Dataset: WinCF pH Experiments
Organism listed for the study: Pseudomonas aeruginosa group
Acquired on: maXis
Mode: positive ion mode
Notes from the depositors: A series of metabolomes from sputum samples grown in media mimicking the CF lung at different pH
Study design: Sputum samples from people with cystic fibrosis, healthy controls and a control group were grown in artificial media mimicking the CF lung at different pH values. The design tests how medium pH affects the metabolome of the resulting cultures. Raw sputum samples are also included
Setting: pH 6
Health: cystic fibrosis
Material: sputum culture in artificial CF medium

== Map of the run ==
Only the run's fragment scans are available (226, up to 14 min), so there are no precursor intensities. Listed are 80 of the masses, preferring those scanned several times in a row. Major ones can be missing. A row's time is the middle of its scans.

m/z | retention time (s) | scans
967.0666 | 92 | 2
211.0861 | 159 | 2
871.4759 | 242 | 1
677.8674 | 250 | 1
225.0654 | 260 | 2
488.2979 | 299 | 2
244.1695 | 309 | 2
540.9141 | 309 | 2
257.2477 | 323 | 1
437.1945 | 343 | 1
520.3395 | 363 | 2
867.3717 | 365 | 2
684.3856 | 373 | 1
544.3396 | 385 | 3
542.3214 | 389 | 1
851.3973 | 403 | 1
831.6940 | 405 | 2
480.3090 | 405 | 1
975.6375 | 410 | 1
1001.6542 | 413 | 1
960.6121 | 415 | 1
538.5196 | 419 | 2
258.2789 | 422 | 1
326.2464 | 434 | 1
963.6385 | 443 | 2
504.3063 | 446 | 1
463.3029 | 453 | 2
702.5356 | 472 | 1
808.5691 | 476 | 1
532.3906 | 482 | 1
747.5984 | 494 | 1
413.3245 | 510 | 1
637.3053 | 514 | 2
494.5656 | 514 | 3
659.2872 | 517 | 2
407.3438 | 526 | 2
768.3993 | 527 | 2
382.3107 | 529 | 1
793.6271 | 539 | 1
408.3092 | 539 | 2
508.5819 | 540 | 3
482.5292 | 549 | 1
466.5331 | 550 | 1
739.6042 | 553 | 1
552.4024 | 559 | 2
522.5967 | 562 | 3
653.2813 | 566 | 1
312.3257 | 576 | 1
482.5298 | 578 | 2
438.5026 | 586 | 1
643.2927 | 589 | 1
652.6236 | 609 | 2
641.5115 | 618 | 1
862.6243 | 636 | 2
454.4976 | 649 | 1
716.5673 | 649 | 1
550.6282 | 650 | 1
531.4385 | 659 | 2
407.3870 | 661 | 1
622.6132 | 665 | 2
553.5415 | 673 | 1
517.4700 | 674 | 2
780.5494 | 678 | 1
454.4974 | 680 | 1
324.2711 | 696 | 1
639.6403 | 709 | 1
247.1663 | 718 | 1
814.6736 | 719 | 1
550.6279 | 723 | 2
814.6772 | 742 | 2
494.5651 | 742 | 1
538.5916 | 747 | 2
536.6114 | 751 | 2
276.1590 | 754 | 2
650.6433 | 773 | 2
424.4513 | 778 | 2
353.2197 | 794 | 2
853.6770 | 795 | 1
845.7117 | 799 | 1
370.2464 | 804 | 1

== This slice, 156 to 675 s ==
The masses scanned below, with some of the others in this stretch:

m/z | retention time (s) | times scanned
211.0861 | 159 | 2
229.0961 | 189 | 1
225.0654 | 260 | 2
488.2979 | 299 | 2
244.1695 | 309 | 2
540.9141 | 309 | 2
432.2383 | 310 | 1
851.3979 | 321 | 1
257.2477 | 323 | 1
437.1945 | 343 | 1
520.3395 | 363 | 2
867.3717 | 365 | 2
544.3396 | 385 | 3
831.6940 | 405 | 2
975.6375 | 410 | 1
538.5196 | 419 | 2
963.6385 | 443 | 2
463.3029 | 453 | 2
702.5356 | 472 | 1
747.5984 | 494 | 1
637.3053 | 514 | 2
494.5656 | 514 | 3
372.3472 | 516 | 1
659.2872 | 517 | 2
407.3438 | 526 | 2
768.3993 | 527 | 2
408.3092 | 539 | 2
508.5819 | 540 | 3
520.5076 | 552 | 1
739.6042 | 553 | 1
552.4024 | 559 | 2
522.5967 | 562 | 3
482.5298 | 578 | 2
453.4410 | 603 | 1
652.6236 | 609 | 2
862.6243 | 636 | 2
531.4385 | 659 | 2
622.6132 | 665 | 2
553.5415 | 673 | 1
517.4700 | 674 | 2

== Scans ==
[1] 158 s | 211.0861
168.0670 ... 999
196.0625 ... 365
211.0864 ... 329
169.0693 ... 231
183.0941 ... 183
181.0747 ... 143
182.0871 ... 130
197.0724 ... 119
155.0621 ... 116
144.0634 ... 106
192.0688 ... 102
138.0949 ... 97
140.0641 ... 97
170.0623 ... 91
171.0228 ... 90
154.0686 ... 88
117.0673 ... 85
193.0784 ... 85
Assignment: C13H11N2O+; most likely C13H10N2O as [M+H]+. No structure assigned.
Ranked candidates: Pyocyanin, C[n+]1c2ccccc2nc2c([O-])cccc21 as [M+H]+ (0.25); C[n+]1c2ccccc2nc2cc(O)ccc21 as [M]+ (0.19); 1-Methoxyphenazine, COc1cccc2nc3ccccc3nc12 as [M+H]+ (0.15); none of these (0.41)
Peak formulas, by exact mass: m/z 168.0670 C11H8N2+•; m/z 181.0747 C12H9N2+ (loss of CH2O); m/z 192.0688 C13H8N2+•; m/z 196.0625 C12H8N2O+•; m/z 211.0864 C13H11N2O+ (precursor)

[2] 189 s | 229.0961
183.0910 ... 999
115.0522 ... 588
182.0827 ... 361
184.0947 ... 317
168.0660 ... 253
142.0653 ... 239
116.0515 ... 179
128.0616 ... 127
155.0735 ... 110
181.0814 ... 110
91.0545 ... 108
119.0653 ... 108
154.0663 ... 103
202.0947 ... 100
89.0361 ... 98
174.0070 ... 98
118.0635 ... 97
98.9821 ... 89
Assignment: Ion formula C13H13N2O2+; adduct and structure open. A better scan would help confirm this.
Peak formulas, by exact mass: m/z 91.0545 C7H7+; m/z 128.0616 C10H8+•; m/z 142.0653 C10H8N+ (loss of C3H5NO2); m/z 155.0735 C11H9N+•; m/z 182.0827 C12H10N2+•; m/z 183.0910 C12H11N2+ (loss of CH2O2)

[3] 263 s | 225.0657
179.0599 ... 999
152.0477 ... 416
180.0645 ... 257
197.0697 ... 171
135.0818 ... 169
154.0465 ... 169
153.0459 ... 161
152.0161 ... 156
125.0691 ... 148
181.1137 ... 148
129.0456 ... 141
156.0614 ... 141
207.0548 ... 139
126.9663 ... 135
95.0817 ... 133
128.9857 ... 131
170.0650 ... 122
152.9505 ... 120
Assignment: [M+H]+ of C13H8N2O2; best candidate, uncertain: phenazine-1-carboxylic acid, O=C(O)c1cccc2nc3ccccc3nc12. Much of the strong signal is not assigned to this ion.

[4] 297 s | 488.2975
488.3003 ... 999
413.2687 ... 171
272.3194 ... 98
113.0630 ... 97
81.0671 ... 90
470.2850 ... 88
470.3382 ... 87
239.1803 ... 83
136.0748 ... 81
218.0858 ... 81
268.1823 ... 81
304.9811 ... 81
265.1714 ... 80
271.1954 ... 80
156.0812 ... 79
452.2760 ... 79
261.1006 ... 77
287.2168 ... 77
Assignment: Ion formula probably C26H43NNaO6+.

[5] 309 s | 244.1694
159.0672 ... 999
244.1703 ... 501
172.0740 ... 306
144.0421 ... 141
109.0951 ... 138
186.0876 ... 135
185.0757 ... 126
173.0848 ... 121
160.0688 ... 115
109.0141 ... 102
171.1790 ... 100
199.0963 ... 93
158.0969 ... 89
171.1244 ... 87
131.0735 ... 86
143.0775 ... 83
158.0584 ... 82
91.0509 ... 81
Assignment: C16H22NO+; most likely C16H21NO as [M+H]+. No structure assigned.

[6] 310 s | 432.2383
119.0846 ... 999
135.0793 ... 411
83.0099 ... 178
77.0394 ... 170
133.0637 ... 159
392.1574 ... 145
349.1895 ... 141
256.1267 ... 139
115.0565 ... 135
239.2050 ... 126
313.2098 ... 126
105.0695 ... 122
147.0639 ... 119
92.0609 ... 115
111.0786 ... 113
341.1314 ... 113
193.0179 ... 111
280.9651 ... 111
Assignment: Ion formula C24H34NO6+; adduct and structure open. A better scan would help confirm this.
Peak formulas, by exact mass: m/z 77.0394 C6H5+; m/z 92.0609 C7H8+•; m/z 105.0695 C8H9+; m/z 119.0846 C9H11+; m/z 133.0637 C9H9O+; m/z 135.0793 C9H11O+; m/z 349.1895 C19H27NO5+•

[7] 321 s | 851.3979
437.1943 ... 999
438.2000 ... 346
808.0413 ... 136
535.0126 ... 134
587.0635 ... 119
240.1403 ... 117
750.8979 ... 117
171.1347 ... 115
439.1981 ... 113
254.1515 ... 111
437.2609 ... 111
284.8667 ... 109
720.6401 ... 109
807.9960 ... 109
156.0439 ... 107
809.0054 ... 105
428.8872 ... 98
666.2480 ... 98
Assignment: Ion formula probably C48H60NaO12+. A better scan would help confirm this.

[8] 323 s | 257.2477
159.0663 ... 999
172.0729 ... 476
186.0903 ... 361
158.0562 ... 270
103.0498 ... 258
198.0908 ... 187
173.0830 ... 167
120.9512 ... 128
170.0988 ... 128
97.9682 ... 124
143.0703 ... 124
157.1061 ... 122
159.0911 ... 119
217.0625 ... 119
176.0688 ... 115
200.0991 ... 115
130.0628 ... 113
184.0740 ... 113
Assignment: Ion formula probably C16H33O2+. Much of the strong signal is not assigned to this ion.

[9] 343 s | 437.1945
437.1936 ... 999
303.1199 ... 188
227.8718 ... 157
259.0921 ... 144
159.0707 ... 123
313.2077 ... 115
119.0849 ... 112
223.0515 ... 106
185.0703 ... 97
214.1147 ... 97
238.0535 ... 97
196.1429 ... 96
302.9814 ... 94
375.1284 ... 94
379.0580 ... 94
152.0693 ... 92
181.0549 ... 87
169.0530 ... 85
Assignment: Ion formula probably C24H30NaO6+. A better scan would help confirm this.

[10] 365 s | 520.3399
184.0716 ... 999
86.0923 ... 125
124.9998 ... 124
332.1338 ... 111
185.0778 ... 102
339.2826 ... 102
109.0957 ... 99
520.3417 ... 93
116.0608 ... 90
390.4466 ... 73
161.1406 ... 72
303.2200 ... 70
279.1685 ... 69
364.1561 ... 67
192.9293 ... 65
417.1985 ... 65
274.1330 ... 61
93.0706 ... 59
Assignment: Ion formula C26H51NO7P+; adduct and structure open.
Peak formulas, by exact mass: m/z 93.0706 C7H9+; m/z 124.9998 C2H6O4P+; m/z 520.3417 C26H51NO7P+ (precursor)

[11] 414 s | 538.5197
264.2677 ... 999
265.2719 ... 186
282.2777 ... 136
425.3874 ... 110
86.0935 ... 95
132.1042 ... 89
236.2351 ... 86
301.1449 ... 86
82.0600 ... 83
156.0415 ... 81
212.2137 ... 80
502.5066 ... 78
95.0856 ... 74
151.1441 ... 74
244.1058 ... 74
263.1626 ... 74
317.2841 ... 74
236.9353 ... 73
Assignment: [M+H]+ of Cer 18:1;O2/16:0, C34H67NO3 (rule-based lipid annotation).
Peak formulas, by exact mass: m/z 95.0856 C7H11+; m/z 264.2677 C18H34N+; m/z 282.2777 C18H36NO+

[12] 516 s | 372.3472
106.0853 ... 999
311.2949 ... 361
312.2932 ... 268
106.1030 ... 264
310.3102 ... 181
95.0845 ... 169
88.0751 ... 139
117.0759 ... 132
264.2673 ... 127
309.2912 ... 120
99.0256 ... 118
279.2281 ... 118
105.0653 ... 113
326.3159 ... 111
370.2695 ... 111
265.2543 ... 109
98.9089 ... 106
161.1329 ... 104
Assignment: Ion formula C22H46NO3+; adduct and structure open.

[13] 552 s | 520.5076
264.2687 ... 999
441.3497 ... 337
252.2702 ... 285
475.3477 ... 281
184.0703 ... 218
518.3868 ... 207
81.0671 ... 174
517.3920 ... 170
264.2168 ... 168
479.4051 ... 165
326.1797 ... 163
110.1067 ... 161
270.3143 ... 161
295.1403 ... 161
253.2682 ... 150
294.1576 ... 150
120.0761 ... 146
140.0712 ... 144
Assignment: The fragments point to ceramide: Cer 18:1;O2/16:0, C34H67NO3, [M+H-H2O]+. Double-bond positions are not determined.
Peak formulas, by exact mass: m/z 140.0712 C7H10NO2+; m/z 264.2687 C18H34N+; m/z 270.3143 C18H40N+

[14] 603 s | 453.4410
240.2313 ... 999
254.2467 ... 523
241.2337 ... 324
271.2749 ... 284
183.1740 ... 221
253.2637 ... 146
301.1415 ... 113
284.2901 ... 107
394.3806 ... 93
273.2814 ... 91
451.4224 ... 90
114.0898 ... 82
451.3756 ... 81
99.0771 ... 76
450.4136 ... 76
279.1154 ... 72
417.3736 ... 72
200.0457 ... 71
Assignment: Not annotated.

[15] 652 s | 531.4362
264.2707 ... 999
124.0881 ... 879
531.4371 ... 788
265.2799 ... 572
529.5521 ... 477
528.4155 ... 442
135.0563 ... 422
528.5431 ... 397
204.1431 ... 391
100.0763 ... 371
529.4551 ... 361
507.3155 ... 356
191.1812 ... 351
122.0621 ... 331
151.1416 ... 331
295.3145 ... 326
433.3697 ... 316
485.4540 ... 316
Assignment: Fragments with one fitting formula: 100.0763 C5H10NO+.

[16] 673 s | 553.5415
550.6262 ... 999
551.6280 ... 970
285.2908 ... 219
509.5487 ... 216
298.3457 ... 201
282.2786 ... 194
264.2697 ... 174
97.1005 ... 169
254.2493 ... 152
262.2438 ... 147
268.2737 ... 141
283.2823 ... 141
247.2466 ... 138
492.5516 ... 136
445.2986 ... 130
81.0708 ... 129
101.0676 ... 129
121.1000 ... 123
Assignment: Precursor loses CO2 to 509.5487. Fragments with one fitting formula: 97.1005 C7H13+, 81.0708 C6H9+.

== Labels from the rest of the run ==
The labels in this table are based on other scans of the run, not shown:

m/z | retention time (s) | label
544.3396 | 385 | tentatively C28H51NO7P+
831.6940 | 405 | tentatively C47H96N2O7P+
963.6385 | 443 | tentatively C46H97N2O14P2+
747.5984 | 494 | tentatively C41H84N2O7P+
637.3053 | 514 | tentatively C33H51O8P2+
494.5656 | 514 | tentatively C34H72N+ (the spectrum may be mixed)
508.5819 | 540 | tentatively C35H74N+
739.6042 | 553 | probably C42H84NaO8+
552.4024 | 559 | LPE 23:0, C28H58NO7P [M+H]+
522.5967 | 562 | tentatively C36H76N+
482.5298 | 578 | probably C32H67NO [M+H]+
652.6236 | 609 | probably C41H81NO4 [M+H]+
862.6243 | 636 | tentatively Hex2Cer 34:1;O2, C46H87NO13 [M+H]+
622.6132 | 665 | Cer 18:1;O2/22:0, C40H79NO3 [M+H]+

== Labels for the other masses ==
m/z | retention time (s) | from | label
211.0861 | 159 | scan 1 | probably C13H10N2O [M+H]+
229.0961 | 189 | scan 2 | probably C13H13N2O2+
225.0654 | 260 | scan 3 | tentatively phenazine-1-carboxylic acid, C13H8N2O2 [M+H]+ (the spectrum may be mixed)
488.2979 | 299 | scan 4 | tentatively C26H43NNaO6+
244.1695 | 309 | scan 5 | probably C16H21NO [M+H]+
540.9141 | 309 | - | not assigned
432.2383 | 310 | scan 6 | probably C24H34NO6+
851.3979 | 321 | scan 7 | tentatively C48H60NaO12+
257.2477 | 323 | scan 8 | tentatively C16H33O2+ (the spectrum may be mixed)
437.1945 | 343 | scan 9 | tentatively C24H30NaO6+
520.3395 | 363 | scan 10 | C26H51NO7P+
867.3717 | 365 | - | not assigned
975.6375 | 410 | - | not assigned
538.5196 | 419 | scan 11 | Cer 18:1;O2/16:0, C34H67NO3 [M+H]+
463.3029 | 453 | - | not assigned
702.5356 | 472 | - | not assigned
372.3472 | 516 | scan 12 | probably C22H46NO3+
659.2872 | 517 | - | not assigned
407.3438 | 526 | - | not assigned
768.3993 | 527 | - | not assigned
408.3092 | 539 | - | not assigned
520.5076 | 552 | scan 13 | Cer 18:1;O2/16:0, C34H67NO3 [M+H-H2O]+
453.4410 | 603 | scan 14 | not assigned
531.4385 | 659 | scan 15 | not assigned
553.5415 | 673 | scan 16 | not assigned
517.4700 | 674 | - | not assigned